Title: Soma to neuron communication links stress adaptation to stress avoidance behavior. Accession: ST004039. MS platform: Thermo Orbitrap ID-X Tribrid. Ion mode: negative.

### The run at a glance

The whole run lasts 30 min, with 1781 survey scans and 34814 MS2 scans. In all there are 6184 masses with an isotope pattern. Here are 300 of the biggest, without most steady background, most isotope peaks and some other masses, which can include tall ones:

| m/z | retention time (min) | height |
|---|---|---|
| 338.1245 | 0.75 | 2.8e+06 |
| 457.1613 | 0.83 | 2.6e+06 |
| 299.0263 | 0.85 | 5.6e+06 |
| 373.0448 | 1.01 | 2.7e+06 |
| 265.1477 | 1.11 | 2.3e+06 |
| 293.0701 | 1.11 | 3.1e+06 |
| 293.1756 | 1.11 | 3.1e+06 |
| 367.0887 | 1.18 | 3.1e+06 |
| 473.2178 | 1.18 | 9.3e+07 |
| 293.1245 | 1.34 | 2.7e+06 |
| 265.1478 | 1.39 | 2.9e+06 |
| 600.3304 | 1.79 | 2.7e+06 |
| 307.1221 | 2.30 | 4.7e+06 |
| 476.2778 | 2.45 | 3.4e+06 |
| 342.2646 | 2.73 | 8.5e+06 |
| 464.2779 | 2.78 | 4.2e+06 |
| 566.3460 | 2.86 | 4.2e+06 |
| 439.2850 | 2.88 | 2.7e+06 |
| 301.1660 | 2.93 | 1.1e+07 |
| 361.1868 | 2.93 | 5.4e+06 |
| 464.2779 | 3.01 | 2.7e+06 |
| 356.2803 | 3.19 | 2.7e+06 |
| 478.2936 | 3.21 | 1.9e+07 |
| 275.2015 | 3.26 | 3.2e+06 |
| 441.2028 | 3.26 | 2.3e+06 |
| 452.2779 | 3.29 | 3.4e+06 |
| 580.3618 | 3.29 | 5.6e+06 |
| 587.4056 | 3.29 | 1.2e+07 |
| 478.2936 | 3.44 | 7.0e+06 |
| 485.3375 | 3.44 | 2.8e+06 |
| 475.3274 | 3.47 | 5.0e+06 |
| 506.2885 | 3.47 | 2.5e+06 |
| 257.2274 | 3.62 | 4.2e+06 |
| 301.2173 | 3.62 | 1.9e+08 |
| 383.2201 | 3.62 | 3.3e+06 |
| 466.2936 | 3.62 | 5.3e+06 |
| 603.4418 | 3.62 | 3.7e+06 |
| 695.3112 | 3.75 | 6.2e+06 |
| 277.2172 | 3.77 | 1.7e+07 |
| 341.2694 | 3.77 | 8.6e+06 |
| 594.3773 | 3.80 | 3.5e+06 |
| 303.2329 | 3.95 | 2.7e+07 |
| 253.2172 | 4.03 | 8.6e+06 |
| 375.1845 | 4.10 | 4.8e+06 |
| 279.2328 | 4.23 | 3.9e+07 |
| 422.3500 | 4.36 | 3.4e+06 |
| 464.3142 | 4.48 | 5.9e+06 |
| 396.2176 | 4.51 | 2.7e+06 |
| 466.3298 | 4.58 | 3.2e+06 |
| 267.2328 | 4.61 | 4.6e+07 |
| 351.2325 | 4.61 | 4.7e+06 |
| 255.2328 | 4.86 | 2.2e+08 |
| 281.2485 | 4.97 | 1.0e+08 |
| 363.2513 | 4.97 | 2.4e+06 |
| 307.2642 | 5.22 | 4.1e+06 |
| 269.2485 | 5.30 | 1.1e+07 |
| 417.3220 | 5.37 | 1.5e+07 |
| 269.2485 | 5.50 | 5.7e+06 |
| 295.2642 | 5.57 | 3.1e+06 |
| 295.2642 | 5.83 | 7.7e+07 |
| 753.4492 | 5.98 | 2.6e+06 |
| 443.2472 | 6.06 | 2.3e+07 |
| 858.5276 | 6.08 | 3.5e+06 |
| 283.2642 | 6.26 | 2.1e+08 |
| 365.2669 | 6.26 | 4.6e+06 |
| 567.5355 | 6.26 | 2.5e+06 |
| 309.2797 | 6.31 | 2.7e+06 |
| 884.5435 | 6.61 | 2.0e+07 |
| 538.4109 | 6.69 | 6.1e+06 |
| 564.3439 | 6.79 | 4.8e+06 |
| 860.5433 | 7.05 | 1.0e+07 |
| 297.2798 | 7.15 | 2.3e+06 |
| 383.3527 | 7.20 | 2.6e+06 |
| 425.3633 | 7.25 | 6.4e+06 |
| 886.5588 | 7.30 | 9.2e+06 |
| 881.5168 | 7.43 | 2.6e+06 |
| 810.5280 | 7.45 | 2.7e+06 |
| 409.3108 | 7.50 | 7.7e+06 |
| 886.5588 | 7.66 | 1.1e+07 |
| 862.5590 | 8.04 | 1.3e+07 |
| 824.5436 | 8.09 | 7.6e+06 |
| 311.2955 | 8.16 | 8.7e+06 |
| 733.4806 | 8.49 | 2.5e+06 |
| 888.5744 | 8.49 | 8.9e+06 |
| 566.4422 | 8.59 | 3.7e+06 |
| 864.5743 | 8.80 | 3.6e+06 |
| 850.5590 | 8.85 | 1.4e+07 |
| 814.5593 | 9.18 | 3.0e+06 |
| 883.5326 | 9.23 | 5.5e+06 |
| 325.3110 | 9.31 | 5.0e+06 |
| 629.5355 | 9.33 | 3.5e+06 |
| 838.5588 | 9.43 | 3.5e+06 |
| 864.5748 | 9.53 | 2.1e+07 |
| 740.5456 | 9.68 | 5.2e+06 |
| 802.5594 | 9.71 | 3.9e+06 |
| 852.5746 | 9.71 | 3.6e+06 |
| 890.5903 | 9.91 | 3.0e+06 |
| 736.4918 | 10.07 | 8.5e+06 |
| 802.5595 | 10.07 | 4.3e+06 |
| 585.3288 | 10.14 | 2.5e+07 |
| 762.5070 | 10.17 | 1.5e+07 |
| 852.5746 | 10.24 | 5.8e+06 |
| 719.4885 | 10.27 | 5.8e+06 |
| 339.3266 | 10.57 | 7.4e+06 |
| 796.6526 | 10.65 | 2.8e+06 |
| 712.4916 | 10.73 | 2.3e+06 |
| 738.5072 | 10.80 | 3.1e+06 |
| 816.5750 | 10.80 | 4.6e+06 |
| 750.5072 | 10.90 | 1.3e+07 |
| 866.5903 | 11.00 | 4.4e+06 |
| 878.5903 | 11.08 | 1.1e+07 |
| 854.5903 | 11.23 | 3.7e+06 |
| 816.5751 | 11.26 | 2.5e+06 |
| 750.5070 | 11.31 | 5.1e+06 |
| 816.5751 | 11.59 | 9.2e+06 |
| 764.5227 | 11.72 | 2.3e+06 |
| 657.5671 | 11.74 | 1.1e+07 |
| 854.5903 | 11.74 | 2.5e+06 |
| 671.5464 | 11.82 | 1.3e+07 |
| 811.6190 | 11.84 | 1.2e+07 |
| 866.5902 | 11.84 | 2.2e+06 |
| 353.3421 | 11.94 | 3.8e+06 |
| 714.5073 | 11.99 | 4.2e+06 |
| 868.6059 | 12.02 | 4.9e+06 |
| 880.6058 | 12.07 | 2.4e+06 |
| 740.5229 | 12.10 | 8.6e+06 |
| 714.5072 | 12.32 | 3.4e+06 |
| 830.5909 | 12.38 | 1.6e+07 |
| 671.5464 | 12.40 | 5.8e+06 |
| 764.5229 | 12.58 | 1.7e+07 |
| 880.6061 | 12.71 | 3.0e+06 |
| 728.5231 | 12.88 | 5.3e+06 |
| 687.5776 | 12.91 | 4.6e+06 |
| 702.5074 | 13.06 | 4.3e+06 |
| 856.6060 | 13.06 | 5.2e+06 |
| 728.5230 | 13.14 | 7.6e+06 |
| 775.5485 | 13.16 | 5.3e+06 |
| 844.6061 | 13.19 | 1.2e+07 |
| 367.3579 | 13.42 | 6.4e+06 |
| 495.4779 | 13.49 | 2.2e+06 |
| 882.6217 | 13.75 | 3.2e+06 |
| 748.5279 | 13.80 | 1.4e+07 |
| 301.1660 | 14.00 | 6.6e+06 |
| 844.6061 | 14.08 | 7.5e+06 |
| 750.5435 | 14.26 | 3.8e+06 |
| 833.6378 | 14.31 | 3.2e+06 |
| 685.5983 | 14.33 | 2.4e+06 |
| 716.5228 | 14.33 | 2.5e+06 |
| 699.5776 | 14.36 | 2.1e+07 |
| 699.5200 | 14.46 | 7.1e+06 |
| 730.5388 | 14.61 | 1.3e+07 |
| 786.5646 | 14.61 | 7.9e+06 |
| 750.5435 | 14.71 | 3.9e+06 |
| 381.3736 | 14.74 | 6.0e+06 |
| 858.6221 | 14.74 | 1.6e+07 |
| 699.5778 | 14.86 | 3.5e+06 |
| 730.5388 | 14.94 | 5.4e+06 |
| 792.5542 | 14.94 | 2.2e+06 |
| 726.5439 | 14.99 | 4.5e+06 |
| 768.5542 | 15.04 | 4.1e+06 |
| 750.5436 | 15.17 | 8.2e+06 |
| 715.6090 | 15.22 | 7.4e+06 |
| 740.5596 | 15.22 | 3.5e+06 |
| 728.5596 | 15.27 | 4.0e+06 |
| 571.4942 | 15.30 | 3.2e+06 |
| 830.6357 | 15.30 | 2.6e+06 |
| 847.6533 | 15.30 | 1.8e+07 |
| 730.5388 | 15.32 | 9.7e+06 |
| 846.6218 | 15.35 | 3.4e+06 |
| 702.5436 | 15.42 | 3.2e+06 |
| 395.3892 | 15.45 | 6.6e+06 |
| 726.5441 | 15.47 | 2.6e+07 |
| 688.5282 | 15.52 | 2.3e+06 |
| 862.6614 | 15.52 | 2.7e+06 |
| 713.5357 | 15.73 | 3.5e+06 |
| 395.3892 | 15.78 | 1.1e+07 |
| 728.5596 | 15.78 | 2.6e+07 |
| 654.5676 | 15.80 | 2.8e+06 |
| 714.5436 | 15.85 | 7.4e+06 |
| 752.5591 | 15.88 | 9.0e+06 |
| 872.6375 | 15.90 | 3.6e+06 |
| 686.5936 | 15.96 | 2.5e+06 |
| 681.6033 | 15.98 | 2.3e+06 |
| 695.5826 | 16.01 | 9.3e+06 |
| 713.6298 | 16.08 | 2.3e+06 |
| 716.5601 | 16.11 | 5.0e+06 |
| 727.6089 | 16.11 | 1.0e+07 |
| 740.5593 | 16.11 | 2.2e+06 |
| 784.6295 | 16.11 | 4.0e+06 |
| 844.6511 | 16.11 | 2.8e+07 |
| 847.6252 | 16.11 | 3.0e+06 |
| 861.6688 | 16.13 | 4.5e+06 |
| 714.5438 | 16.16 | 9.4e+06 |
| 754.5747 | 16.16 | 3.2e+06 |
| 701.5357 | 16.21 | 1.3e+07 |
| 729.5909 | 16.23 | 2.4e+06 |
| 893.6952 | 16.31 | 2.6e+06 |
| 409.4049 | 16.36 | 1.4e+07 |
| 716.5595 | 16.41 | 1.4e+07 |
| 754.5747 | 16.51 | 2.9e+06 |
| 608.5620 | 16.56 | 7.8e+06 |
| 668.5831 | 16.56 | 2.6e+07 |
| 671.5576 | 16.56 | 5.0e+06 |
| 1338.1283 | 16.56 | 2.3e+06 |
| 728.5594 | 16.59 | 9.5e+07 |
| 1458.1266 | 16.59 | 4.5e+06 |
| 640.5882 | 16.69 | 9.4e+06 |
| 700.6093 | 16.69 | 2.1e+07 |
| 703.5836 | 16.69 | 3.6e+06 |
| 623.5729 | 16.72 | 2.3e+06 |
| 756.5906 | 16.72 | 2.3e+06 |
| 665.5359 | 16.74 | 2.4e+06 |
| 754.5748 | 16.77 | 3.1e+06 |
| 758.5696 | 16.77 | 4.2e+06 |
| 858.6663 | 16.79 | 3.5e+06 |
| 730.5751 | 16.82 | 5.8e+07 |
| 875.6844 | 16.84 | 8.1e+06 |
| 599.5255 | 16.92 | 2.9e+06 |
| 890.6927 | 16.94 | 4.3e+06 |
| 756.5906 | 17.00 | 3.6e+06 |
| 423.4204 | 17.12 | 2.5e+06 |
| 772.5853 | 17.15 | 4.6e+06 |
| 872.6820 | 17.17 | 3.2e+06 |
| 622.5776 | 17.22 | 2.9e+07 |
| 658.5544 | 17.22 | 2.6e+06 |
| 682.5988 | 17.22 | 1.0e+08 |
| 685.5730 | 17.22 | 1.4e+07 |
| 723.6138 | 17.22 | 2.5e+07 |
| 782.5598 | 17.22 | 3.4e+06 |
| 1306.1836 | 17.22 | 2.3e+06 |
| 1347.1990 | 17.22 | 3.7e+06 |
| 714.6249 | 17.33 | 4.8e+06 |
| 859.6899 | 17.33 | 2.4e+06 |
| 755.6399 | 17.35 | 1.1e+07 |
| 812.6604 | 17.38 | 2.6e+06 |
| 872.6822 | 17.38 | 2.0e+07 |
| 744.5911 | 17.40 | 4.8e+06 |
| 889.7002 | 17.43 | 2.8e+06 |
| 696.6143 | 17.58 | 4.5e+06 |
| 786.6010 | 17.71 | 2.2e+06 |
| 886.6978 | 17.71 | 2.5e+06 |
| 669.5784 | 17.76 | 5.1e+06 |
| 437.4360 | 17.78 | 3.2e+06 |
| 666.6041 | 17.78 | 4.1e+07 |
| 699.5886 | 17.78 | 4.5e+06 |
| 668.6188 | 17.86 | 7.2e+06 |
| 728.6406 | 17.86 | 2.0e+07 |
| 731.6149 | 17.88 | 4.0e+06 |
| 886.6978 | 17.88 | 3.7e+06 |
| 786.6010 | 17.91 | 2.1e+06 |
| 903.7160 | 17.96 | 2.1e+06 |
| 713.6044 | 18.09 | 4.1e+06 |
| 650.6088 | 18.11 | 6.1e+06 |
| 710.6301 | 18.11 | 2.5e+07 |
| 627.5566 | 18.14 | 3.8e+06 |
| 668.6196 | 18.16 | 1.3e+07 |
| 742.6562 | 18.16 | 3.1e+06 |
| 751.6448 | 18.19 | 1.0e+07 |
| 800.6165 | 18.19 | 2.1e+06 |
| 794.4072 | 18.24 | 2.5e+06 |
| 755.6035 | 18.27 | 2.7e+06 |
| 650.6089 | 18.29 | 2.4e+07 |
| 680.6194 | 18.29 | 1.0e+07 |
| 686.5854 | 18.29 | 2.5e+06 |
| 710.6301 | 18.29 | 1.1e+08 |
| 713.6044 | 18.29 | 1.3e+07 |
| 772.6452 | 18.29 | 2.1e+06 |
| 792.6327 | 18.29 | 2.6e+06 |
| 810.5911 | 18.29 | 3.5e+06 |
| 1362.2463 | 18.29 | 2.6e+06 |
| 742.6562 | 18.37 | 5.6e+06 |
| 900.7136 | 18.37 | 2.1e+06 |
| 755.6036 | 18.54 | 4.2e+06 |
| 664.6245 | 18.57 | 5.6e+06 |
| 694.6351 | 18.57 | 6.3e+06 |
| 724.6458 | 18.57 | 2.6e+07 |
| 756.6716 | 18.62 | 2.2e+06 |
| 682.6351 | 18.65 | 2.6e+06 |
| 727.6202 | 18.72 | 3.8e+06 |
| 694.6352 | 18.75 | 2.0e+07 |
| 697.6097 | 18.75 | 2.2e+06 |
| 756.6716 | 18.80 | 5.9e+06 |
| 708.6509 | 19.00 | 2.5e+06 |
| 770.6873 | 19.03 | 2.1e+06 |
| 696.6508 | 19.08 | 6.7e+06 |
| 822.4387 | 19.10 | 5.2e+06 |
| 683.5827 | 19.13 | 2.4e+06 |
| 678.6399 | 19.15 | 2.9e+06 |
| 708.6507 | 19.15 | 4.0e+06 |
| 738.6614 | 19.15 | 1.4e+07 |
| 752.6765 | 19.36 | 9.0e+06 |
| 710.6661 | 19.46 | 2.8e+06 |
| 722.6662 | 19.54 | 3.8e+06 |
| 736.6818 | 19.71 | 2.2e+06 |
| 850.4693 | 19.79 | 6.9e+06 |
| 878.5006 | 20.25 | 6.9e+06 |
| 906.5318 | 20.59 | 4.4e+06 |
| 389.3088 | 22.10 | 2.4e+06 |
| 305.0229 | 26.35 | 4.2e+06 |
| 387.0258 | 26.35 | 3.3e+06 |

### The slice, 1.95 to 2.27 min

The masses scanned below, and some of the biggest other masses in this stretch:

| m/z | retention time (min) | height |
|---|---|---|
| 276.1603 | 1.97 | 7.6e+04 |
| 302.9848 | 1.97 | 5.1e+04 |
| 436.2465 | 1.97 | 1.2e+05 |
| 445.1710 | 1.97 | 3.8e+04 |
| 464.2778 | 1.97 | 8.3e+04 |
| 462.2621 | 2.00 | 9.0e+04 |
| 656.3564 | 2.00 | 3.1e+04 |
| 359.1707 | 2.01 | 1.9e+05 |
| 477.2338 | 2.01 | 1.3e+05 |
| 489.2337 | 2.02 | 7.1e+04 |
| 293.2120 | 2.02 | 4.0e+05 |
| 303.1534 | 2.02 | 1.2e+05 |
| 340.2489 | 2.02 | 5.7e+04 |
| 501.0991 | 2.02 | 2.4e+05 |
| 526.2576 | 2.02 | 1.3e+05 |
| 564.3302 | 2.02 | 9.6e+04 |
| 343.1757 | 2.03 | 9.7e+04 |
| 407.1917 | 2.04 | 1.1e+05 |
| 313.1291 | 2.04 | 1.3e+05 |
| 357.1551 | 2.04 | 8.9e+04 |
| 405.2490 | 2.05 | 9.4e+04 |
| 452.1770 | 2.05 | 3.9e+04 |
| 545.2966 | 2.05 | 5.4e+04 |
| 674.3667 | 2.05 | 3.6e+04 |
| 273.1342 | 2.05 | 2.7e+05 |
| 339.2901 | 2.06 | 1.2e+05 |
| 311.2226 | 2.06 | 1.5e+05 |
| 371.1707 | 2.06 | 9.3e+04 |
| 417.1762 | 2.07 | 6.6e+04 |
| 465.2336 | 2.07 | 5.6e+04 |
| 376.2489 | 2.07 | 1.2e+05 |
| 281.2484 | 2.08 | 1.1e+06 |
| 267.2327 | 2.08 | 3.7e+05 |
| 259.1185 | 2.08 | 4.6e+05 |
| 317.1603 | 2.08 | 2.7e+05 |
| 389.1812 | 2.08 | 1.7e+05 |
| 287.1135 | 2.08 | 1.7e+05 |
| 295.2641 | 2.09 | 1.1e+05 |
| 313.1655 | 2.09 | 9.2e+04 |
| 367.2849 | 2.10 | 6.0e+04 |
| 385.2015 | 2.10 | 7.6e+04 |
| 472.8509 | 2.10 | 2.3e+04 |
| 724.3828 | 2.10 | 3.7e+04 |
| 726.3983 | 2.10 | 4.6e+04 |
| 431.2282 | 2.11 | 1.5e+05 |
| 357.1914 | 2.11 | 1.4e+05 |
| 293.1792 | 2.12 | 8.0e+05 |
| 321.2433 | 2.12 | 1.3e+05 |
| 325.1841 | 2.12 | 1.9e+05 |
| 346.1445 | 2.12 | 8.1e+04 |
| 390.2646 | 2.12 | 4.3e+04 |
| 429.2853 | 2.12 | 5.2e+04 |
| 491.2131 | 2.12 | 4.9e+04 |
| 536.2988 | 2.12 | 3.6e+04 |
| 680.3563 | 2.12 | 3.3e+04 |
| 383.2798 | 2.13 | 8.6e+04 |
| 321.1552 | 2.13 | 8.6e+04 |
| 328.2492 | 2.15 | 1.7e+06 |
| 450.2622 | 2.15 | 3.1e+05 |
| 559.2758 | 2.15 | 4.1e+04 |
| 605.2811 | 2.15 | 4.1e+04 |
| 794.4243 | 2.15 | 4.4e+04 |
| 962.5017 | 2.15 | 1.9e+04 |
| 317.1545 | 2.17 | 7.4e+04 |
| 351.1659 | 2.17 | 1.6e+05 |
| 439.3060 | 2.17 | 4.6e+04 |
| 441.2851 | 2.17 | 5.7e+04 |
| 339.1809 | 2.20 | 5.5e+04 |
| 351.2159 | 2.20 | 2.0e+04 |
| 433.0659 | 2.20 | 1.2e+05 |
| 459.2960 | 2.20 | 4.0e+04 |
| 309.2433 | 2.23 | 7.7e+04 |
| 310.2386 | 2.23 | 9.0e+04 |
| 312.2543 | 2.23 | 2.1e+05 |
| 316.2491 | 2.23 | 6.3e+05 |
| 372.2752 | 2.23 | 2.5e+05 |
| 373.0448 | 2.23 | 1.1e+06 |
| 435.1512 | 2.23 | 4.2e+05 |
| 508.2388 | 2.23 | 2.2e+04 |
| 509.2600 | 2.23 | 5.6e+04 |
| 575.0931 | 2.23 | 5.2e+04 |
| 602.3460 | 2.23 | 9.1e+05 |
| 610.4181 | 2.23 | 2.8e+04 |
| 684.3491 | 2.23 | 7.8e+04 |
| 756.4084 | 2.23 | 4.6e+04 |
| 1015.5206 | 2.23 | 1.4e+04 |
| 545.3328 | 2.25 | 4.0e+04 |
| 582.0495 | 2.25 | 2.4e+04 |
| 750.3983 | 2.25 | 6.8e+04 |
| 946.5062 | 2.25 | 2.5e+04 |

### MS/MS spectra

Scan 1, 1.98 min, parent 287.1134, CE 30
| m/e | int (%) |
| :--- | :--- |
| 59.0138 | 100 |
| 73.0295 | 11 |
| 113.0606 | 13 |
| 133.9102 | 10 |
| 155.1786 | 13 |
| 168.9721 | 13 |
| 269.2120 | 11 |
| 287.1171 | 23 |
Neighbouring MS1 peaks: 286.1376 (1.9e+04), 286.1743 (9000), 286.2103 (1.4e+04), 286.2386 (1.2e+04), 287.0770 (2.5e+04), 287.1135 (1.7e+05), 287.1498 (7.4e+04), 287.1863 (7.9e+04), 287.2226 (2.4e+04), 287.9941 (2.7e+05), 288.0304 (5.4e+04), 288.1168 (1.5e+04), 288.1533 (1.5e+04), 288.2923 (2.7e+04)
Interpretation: The ion is C13H19O7-. Estimated probability 0.99.
Annotated peaks: 59.0138 C2H3O2-; 73.0295 C3H5O2-; 113.0606 C6H9O2- (loss of C7H10O5)

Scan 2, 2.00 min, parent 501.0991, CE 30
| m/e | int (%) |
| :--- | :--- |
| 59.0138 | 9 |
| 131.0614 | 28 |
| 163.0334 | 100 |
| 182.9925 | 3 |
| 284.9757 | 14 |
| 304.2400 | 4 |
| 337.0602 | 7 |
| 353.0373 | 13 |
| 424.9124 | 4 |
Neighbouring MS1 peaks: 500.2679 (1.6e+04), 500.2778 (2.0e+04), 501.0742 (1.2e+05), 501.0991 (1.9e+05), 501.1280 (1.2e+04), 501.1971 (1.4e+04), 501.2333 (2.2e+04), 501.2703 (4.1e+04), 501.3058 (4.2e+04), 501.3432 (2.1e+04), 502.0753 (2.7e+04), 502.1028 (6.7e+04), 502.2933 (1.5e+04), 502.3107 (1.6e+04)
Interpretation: Unassigned. The spectrum may be mixed.

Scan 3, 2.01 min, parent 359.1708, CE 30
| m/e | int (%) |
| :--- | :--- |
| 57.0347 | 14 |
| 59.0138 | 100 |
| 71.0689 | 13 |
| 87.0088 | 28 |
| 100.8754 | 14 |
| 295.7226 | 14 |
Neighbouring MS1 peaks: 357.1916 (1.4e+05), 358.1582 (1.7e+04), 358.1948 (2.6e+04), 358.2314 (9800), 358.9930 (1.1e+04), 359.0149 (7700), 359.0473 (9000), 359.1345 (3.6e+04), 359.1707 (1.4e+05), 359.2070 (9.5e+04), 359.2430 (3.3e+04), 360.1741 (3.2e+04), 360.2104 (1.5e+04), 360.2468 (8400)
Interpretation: The ion is C17H27O8-. Estimated probability 0.99.
Annotated peaks: 57.0347 C3H5O-; 59.0138 C2H3O2-; 87.0088 C3H3O3-

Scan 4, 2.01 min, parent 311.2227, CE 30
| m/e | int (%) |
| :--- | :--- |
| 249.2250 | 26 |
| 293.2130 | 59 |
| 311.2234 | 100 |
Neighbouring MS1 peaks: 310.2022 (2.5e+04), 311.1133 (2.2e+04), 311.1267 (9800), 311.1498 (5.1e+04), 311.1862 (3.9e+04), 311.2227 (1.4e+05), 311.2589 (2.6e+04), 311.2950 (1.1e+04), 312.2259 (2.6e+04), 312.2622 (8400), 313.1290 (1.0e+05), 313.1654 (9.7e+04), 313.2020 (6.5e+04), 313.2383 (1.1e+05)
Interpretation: The ion is C18H31O4-. A better scan would help confirm this. Estimated probability 0.98. The spectrum may be mixed.
Annotated peaks: 293.2130 C18H29O3- (loss of H2O); 311.2234 C18H31O4- precursor

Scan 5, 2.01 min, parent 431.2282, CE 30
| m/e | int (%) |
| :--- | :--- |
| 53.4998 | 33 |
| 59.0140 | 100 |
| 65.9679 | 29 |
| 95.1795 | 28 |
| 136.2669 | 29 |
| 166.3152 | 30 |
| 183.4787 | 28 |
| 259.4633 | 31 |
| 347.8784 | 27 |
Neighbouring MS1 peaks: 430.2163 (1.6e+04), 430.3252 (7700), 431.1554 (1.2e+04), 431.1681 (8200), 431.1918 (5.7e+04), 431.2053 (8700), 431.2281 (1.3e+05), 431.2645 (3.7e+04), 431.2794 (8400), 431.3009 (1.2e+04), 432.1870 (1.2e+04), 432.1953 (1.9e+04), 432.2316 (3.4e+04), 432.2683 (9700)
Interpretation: The ion is C21H35O9-. A better scan would help confirm this. Much of the strong signal is not assigned to this ion. The spectrum may be mixed.

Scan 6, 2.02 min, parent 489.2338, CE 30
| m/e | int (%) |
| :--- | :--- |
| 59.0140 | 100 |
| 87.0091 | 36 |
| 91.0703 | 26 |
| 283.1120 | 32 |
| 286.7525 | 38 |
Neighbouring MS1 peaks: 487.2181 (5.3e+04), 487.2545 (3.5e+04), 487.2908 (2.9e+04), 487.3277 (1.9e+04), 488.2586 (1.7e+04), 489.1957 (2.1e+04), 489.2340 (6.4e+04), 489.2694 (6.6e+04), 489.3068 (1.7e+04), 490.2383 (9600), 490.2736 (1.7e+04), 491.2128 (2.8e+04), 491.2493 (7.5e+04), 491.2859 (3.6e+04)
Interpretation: Ion formula probably C23H37O11-. Another ion of the same compound would help confirm this. Estimated probability 0.77. The spectrum may be mixed.
Annotated peaks: 59.0140 C2H3O2-; 87.0091 C3H3O3-

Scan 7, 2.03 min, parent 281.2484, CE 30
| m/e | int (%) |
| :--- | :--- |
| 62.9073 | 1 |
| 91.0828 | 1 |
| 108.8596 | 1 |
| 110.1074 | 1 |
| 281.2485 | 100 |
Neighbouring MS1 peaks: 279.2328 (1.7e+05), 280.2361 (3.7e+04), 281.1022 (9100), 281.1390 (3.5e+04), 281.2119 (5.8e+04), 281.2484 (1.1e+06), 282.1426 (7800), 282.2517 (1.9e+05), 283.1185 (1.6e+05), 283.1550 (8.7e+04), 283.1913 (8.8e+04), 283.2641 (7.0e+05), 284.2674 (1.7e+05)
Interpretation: The ion is C18H33O2-. A better scan would help confirm this.

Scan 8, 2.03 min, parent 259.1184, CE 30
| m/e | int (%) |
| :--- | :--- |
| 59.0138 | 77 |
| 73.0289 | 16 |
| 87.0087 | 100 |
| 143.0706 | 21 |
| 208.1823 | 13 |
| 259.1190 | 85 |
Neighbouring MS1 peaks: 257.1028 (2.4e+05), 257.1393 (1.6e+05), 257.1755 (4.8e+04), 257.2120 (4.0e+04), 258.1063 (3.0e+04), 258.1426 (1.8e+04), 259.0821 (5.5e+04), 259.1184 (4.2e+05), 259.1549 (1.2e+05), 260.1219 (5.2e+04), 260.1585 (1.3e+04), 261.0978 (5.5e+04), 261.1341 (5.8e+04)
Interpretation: Likely formula C12H20O6 ([M-H]-, ion C12H19O6-). Estimated probability 0.70.
Ranked candidates for C12H20O6 [M-H]-: 8-[(2S,4S)-2,4-dihydroxy-3-oxooxolan-2-yl]octanoic acid, O=C(O)CCCCCCCC1(O)OCC(O)C1=O (8%); 6-prop-2-enoxy-1-prop-2-enylcyclohexane-1,2,3,4,5-pentol, C=CCOC1C(O)C(O)C(O)C(O)C1(O)CC=C (3%); other (89%)
Annotated peaks: 59.0138 C2H3O2-; 73.0289 C3H5O2- (loss of C9H14O4); 87.0087 C3H3O3- (loss of C9H16O3); 143.0706 C7H11O3- (loss of C5H8O3); 259.1190 C12H19O6- precursor

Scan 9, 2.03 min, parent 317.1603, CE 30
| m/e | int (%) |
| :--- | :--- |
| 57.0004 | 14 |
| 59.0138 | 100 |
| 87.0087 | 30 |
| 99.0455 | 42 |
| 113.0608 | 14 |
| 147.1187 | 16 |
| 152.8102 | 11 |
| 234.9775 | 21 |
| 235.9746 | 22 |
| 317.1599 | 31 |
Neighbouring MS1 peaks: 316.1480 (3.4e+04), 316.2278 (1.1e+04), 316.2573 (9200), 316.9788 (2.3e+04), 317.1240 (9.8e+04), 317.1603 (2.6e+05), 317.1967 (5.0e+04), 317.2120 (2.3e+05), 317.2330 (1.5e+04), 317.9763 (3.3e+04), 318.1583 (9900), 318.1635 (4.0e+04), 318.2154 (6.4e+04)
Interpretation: Ion formula probably C15H25O7-. Estimated probability 0.84. The spectrum may be mixed.
Annotated peaks: 59.0138 C2H3O2-; 87.0087 C3H3O3-; 99.0455 C5H7O2-; 113.0608 C6H9O2-; 147.1187 C11H15- (loss of C4H10O7); 317.1599 C15H25O7- precursor

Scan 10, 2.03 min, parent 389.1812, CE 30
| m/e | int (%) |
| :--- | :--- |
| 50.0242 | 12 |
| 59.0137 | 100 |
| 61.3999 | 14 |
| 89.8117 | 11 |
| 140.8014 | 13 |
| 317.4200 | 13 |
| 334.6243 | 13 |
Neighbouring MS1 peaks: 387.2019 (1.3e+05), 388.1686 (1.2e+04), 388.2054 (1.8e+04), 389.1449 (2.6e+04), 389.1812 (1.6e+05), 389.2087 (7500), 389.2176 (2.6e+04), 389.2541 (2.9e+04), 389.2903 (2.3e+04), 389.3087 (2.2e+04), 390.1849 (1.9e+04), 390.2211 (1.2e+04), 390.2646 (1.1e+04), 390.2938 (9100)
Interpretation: The ion is C18H29O9-. A better scan would help confirm this. Estimated probability 0.96.
Annotated peaks: 59.0137 C2H3O2-

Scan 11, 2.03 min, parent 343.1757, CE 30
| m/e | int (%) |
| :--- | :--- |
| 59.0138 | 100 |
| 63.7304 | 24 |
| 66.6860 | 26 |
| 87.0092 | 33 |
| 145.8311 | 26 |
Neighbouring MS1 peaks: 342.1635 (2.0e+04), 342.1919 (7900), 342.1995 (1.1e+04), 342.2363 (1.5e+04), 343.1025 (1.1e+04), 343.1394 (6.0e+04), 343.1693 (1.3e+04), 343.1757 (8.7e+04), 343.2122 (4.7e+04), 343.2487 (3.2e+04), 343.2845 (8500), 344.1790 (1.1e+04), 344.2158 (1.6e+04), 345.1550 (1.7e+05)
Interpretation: The ion is C17H27O7-. Estimated probability 0.94. The spectrum may be mixed.
Annotated peaks: 59.0138 C2H3O2-; 87.0092 C3H3O3-

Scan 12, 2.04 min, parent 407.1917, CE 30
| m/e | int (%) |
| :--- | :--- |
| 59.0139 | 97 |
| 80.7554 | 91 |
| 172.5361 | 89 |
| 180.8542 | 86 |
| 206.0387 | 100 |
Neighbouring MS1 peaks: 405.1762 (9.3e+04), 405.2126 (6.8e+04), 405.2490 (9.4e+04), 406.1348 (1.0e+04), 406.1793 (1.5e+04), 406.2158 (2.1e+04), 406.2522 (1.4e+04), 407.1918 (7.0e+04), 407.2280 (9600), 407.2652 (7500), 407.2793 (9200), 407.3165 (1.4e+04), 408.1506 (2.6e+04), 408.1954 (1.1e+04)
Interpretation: Ion formula probably C18H31O10-. Much of the strong signal is not assigned to this ion.

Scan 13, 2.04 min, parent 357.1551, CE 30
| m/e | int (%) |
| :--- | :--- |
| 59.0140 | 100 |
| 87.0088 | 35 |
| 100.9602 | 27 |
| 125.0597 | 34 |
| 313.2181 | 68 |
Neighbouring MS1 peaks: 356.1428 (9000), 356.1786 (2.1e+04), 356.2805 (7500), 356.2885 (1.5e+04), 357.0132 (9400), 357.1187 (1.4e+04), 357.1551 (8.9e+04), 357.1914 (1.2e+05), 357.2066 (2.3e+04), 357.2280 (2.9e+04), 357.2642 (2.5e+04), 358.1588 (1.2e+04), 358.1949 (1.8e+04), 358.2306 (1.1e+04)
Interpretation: Ion formula probably C17H25O8-. Estimated probability 0.64. The spectrum may be mixed.
Annotated peaks: 59.0140 C2H3O2-; 87.0088 C3H3O3-

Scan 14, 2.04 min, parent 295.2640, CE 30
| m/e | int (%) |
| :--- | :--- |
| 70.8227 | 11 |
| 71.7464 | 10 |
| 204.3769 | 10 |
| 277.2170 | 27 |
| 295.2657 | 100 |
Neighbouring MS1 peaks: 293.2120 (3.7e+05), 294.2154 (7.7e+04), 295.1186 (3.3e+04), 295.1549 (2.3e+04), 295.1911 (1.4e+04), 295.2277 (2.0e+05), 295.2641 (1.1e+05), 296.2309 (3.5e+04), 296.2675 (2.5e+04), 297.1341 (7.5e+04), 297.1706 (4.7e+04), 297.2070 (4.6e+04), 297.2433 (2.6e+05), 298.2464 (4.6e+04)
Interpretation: The ion is C19H35O2-. A better scan would help confirm this. The spectrum may be mixed.

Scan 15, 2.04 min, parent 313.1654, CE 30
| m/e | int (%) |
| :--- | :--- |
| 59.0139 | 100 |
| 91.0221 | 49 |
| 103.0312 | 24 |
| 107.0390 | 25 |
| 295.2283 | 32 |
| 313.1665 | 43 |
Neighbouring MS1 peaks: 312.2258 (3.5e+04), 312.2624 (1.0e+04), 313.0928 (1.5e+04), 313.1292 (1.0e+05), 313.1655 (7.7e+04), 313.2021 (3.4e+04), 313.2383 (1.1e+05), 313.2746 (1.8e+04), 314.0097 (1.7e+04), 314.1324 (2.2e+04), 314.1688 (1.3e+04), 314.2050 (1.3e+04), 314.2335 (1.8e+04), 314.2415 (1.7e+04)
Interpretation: Ion formula probably C16H25O6-. A better scan would help confirm this. The spectrum may be mixed.

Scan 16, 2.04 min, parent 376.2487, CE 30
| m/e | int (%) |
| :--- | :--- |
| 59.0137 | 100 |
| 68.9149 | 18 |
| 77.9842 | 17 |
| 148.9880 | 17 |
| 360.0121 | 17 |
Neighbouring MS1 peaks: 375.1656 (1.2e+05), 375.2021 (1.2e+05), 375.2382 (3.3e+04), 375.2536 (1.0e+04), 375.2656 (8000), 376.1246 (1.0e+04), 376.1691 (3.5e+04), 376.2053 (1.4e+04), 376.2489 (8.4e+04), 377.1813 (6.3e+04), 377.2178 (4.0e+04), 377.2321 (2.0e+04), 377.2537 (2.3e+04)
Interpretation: Ion formula probably C22H34NO4-. A better scan would help confirm this. Estimated probability 0.75.
Annotated peaks: 59.0137 C2H3O2-

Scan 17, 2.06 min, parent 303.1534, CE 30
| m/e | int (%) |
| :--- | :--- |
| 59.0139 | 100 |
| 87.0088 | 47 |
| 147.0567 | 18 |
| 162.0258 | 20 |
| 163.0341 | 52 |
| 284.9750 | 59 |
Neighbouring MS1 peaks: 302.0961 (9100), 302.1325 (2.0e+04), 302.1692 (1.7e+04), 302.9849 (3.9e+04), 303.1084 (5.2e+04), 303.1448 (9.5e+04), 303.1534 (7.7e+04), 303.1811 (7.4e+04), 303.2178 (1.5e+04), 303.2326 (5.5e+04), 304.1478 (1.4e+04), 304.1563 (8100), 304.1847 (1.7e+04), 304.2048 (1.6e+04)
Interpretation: No annotation. The spectrum may be mixed.

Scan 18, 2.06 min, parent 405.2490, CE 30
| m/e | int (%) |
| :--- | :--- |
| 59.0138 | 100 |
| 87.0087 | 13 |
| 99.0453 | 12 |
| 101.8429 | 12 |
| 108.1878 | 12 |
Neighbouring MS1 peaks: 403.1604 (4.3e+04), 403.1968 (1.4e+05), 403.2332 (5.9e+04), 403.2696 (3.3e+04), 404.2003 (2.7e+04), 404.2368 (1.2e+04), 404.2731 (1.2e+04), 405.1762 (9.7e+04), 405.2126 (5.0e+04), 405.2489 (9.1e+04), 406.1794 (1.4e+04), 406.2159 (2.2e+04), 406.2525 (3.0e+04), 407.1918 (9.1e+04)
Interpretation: The ion is C20H37O8-. Estimated probability 0.96. The spectrum may be mixed.
Annotated peaks: 59.0138 C2H3O2-; 87.0087 C3H3O3-; 99.0453 C5H7O2-

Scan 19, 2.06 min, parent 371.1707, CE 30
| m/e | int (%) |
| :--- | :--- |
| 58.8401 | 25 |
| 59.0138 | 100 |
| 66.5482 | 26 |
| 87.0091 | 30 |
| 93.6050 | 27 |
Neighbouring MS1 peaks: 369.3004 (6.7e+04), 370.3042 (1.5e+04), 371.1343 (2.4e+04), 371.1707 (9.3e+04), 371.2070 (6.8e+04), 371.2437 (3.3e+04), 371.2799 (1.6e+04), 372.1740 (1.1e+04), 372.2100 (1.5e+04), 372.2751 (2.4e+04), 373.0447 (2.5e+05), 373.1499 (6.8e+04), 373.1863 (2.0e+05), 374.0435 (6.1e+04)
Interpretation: The ion is C18H27O8-. Estimated probability 0.99. The spectrum may be mixed.
Annotated peaks: 59.0138 C2H3O2-; 87.0091 C3H3O3-

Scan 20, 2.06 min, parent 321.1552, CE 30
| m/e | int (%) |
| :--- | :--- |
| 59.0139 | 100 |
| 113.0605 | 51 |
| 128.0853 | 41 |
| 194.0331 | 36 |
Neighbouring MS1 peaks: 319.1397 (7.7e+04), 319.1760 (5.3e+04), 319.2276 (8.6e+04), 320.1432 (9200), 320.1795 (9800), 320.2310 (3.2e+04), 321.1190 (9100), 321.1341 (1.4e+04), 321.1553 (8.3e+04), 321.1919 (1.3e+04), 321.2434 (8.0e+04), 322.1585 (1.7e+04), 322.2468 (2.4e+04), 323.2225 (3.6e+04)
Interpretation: The ion is C14H25O8-. A better scan would help confirm this. Estimated probability 0.95. The spectrum may be mixed.
Annotated peaks: 59.0139 C2H3O2-; 113.0605 C6H9O2-

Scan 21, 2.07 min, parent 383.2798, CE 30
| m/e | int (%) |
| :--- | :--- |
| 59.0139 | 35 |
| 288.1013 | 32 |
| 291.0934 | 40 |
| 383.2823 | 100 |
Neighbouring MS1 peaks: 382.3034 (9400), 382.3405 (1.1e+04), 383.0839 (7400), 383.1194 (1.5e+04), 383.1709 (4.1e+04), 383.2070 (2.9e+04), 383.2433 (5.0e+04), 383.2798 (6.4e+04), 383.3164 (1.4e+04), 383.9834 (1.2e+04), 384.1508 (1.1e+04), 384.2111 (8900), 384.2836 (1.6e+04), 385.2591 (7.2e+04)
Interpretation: Ion formula probably C22H39O5-. The spectrum may be mixed.

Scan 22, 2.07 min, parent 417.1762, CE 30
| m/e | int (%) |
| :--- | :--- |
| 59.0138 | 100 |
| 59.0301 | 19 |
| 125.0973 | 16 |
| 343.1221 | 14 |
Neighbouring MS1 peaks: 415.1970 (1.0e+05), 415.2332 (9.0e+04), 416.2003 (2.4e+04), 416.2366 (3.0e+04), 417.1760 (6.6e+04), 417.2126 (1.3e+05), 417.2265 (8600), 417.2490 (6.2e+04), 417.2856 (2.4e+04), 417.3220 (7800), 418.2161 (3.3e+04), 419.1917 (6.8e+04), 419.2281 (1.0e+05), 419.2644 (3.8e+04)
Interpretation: Ion formula probably C19H29O10-. Estimated probability 0.64. The spectrum may be mixed.
Annotated peaks: 59.0138 C2H3O2-; 125.0973 C8H13O-

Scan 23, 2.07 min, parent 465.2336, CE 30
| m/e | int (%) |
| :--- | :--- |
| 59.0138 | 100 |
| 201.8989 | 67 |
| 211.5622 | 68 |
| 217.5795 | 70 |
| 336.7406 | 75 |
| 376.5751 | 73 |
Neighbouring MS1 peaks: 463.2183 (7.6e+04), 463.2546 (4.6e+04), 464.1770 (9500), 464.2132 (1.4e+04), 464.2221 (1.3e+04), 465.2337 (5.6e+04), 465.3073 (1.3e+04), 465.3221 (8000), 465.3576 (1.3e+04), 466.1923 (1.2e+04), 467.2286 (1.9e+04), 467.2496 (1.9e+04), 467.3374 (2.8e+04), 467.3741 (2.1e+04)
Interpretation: Ion formula probably C21H37O11-. Another ion of the same compound would help confirm this. Much of the strong signal is not assigned to this ion.

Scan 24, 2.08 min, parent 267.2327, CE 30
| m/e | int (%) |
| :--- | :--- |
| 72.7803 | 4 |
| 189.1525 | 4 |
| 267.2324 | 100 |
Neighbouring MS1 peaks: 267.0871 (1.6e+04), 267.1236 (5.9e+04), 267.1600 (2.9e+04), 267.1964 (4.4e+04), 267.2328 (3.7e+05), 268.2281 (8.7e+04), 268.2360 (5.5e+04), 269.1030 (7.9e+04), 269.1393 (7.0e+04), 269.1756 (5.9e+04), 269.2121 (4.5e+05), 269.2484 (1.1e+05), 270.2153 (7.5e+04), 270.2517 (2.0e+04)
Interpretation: Ion formula probably C17H31O2-. A better scan would help confirm this.

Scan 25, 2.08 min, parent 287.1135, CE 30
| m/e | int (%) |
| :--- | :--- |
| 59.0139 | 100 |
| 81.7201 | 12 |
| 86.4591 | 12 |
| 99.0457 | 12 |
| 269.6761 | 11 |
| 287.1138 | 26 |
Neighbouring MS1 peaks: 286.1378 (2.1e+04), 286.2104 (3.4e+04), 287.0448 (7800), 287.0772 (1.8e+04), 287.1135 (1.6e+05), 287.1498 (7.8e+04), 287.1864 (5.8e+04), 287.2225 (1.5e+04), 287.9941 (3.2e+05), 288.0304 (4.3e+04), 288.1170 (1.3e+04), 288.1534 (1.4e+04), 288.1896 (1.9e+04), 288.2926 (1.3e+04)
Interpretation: The ion is C13H19O7-. Estimated probability 0.95. The spectrum may be mixed.
Annotated peaks: 59.0139 C2H3O2-; 99.0457 C5H7O2- (loss of C8H12O5); 287.1138 C13H19O7- precursor

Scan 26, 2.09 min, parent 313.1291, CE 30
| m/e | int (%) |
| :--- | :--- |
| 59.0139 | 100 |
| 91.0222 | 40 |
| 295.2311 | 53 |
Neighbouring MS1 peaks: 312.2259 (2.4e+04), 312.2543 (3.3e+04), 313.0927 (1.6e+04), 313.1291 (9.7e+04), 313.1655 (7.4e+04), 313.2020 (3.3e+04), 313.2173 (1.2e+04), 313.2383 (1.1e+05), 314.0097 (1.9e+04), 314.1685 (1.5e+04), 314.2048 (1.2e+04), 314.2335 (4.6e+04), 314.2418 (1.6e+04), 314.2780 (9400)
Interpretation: Ion formula probably C15H21O7-. A better scan would help confirm this. Estimated probability 0.83. The spectrum may be mixed.
Annotated peaks: 59.0139 C2H3O2-

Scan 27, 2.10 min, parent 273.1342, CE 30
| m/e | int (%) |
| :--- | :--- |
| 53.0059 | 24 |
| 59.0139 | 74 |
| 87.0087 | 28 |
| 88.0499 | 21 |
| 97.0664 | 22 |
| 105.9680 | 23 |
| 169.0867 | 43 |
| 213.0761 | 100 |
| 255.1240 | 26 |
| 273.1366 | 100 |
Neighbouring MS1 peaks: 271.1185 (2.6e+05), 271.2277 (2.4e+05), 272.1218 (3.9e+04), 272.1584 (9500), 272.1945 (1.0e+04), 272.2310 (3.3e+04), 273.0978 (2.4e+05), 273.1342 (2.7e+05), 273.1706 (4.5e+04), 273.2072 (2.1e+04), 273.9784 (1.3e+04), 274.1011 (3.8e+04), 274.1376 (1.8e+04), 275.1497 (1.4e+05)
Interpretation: No confident match or formula. The spectrum may be mixed.

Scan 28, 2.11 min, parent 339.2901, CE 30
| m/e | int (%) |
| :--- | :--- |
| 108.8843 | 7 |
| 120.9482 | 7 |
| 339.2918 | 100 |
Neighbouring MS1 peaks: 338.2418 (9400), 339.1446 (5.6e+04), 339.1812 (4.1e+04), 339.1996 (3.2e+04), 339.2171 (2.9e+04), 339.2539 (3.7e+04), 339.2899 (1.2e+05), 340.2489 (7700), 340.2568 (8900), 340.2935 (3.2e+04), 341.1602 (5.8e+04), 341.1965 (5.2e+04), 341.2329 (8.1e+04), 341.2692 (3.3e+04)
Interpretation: Ion formula probably C21H39O3-. A better scan would help confirm this. The spectrum may be mixed.

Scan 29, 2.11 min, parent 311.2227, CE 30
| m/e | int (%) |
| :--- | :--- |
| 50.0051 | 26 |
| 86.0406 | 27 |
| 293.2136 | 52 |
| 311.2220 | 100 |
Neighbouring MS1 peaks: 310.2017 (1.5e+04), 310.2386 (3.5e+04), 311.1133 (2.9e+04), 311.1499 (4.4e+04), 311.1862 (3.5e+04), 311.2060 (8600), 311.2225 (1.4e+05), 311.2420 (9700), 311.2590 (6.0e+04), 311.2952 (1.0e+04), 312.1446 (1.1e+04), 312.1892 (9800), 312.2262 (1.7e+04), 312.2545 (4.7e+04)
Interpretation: Likely formula C18H32O4 ([M-H]-, ion C18H31O4-). The spectrum may be mixed.

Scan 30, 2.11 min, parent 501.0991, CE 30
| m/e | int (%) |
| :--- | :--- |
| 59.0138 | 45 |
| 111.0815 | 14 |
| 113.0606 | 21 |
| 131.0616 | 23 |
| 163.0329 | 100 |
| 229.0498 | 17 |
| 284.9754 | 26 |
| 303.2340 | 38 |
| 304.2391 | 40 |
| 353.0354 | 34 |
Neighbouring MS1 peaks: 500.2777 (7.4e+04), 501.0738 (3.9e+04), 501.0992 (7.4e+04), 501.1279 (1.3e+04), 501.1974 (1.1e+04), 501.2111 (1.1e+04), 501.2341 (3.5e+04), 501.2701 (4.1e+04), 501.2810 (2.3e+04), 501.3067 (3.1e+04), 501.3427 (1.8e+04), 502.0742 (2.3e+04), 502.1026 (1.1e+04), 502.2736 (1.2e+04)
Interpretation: Unknown. The spectrum may be mixed.

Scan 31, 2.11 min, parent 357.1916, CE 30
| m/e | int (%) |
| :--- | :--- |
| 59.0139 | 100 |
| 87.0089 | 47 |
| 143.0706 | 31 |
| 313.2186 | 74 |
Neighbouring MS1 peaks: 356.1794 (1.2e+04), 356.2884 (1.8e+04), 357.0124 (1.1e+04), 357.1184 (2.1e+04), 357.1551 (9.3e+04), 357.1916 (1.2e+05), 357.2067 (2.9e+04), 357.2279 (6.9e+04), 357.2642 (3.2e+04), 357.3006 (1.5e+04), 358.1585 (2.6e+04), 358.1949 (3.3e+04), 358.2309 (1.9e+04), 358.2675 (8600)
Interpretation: The ion is C18H29O7-. A better scan would help confirm this. Estimated probability 0.90. The spectrum may be mixed.
Annotated peaks: 59.0139 C2H3O2-; 87.0089 C3H3O3-; 143.0706 C7H11O3-

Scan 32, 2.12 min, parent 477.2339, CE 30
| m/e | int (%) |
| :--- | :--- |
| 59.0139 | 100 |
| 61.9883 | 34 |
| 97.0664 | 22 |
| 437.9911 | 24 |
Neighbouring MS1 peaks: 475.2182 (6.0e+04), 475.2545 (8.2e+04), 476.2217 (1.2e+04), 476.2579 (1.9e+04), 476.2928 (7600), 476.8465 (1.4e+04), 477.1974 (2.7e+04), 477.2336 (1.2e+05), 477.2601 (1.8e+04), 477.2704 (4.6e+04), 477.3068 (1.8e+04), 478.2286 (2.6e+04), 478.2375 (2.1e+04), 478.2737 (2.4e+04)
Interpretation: Ion formula probably C22H37O11-. Estimated probability 0.54. The spectrum may be mixed.
Annotated peaks: 59.0139 C2H3O2-; 97.0664 C6H9O-

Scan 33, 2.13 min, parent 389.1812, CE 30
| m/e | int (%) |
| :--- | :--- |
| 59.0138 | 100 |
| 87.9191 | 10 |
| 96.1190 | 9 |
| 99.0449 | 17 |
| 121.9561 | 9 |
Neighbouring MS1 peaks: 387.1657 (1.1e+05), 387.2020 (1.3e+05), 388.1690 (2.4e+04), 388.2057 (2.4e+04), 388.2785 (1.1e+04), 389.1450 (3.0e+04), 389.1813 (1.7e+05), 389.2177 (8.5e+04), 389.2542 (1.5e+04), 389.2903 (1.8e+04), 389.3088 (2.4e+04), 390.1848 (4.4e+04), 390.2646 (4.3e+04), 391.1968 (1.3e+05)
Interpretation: The ion is C18H29O9-. Estimated probability 0.92.
Annotated peaks: 59.0138 C2H3O2-; 99.0449 C5H7O2-

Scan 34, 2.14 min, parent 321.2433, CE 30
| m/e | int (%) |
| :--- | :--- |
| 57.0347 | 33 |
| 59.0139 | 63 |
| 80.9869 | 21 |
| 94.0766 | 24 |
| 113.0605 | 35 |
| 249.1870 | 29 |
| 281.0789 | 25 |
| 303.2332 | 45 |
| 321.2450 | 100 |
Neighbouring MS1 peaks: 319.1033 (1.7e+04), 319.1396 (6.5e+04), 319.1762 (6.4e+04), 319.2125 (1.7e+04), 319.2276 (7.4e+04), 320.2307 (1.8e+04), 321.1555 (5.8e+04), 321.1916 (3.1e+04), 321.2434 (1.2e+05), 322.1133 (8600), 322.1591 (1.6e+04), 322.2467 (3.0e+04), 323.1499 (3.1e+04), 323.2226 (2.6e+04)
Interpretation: The ion is C20H33O3-. Estimated probability 0.99.
Annotated peaks: 57.0347 C3H5O-; 59.0139 C2H3O2-; 113.0605 C6H9O2-; 303.2332 C20H31O2- (loss of H2O); 321.2450 C20H33O3- precursor

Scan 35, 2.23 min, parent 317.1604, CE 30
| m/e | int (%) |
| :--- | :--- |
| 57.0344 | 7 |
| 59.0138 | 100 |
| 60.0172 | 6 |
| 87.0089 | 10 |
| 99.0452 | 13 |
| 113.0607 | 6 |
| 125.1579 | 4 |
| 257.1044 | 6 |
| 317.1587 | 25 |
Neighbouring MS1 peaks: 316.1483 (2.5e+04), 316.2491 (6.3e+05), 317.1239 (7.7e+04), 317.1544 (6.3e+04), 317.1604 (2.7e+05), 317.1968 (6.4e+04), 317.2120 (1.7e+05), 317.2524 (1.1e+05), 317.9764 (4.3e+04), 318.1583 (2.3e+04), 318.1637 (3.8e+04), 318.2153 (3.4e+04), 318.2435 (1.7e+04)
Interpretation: The ion is C15H25O7-. Estimated probability 0.92.
Annotated peaks: 57.0344 C3H5O-; 59.0138 C2H3O2-; 87.0089 C3H3O3-; 99.0452 C5H7O2-; 113.0607 C6H9O2-; 317.1587 C15H25O7- precursor

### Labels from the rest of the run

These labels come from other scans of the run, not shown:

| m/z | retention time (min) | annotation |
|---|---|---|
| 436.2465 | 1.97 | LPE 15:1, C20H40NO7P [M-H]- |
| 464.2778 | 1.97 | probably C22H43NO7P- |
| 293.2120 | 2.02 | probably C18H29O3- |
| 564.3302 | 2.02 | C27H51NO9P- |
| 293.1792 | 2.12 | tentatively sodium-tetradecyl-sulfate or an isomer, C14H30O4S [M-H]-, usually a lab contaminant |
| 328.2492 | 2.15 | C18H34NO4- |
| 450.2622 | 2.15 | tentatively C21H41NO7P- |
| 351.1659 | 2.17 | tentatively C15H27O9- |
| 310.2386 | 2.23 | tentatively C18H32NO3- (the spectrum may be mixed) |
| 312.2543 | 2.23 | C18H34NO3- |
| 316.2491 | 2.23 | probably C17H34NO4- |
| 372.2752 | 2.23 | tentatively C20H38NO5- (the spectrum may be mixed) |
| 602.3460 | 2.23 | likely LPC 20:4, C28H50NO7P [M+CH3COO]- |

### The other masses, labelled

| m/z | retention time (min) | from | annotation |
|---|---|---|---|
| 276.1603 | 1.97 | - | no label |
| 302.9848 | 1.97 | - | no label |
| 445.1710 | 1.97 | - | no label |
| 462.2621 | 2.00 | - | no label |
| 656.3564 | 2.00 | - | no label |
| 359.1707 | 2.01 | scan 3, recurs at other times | C17H27O8- (perhaps background, or a peak's tail) |
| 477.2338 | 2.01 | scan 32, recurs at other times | tentatively C22H37O11- (the spectrum may be mixed) (perhaps background, or a peak's tail) |
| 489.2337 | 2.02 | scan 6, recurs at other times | tentatively C23H37O11- (the spectrum may be mixed) (perhaps background, or a peak's tail) |
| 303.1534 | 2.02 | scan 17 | no label |
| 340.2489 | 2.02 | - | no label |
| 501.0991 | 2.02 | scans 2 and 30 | no label |
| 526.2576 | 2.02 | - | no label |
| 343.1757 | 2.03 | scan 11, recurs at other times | C17H27O7- (the spectrum may be mixed) (perhaps background, or a peak's tail) |
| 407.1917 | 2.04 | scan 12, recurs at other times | tentatively C18H31O10- (the spectrum may be mixed) (perhaps background, or a peak's tail) |
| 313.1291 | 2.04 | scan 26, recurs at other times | tentatively C15H21O7- (the spectrum may be mixed) (perhaps background, or a peak's tail) |
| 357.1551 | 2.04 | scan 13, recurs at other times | tentatively C17H25O8- (the spectrum may be mixed) (perhaps background, or a peak's tail) |
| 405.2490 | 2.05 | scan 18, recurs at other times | C20H37O8- (the spectrum may be mixed) (perhaps background, or a peak's tail) |
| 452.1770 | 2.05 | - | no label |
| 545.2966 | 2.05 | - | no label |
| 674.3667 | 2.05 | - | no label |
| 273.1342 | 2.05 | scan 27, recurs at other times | no label (perhaps background, or a peak's tail) |
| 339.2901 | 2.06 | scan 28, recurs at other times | tentatively C21H39O3- (the spectrum may be mixed) (perhaps background, or a peak's tail) |
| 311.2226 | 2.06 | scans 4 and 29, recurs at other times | probably C18H32O4 [M-H]- (the spectrum may be mixed) (perhaps background, or a peak's tail) |
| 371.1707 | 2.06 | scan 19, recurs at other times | C18H27O8- (the spectrum may be mixed) (perhaps background, or a peak's tail) |
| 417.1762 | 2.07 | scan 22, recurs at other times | tentatively C19H29O10- (the spectrum may be mixed) (perhaps background, or a peak's tail) |
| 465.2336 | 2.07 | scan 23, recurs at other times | tentatively C21H37O11- (the spectrum may be mixed) (perhaps background, or a peak's tail) |
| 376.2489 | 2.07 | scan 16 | tentatively C22H34NO4- |
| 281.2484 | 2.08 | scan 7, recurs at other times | probably C18H33O2- (perhaps background, or a peak's tail) |
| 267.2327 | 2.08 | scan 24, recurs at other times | tentatively C17H31O2- (perhaps background, or a peak's tail) |
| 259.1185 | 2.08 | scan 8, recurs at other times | probably C12H20O6 [M-H]- (perhaps background, or a peak's tail) |
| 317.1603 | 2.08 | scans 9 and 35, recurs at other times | tentatively C15H25O7- (the spectrum may be mixed) (perhaps background, or a peak's tail) |
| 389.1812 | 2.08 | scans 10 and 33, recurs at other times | probably C18H29O9- (perhaps background, or a peak's tail) |
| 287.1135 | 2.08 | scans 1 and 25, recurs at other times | C13H19O7- (perhaps background, or a peak's tail) |
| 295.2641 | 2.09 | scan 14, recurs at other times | probably C19H35O2- (the spectrum may be mixed) (perhaps background, or a peak's tail) |
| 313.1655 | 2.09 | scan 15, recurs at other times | tentatively C16H25O6- (the spectrum may be mixed) (perhaps background, or a peak's tail) |
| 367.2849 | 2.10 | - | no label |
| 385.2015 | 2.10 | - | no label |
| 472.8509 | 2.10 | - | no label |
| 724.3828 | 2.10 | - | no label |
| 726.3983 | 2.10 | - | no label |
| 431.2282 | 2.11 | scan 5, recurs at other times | probably C21H35O9- (the spectrum may be mixed) (perhaps background, or a peak's tail) |
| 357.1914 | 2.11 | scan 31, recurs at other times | probably C18H29O7- (the spectrum may be mixed) (perhaps background, or a peak's tail) |
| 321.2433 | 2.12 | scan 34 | C20H33O3- |
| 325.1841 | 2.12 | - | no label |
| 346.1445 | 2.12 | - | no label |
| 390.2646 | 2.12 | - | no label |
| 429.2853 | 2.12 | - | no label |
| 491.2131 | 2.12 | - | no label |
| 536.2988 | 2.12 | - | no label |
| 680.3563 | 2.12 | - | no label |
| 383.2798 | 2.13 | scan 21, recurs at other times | tentatively C22H39O5- (the spectrum may be mixed) (perhaps background, or a peak's tail) |
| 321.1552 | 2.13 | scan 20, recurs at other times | probably C14H25O8- (the spectrum may be mixed) (perhaps background, or a peak's tail) |
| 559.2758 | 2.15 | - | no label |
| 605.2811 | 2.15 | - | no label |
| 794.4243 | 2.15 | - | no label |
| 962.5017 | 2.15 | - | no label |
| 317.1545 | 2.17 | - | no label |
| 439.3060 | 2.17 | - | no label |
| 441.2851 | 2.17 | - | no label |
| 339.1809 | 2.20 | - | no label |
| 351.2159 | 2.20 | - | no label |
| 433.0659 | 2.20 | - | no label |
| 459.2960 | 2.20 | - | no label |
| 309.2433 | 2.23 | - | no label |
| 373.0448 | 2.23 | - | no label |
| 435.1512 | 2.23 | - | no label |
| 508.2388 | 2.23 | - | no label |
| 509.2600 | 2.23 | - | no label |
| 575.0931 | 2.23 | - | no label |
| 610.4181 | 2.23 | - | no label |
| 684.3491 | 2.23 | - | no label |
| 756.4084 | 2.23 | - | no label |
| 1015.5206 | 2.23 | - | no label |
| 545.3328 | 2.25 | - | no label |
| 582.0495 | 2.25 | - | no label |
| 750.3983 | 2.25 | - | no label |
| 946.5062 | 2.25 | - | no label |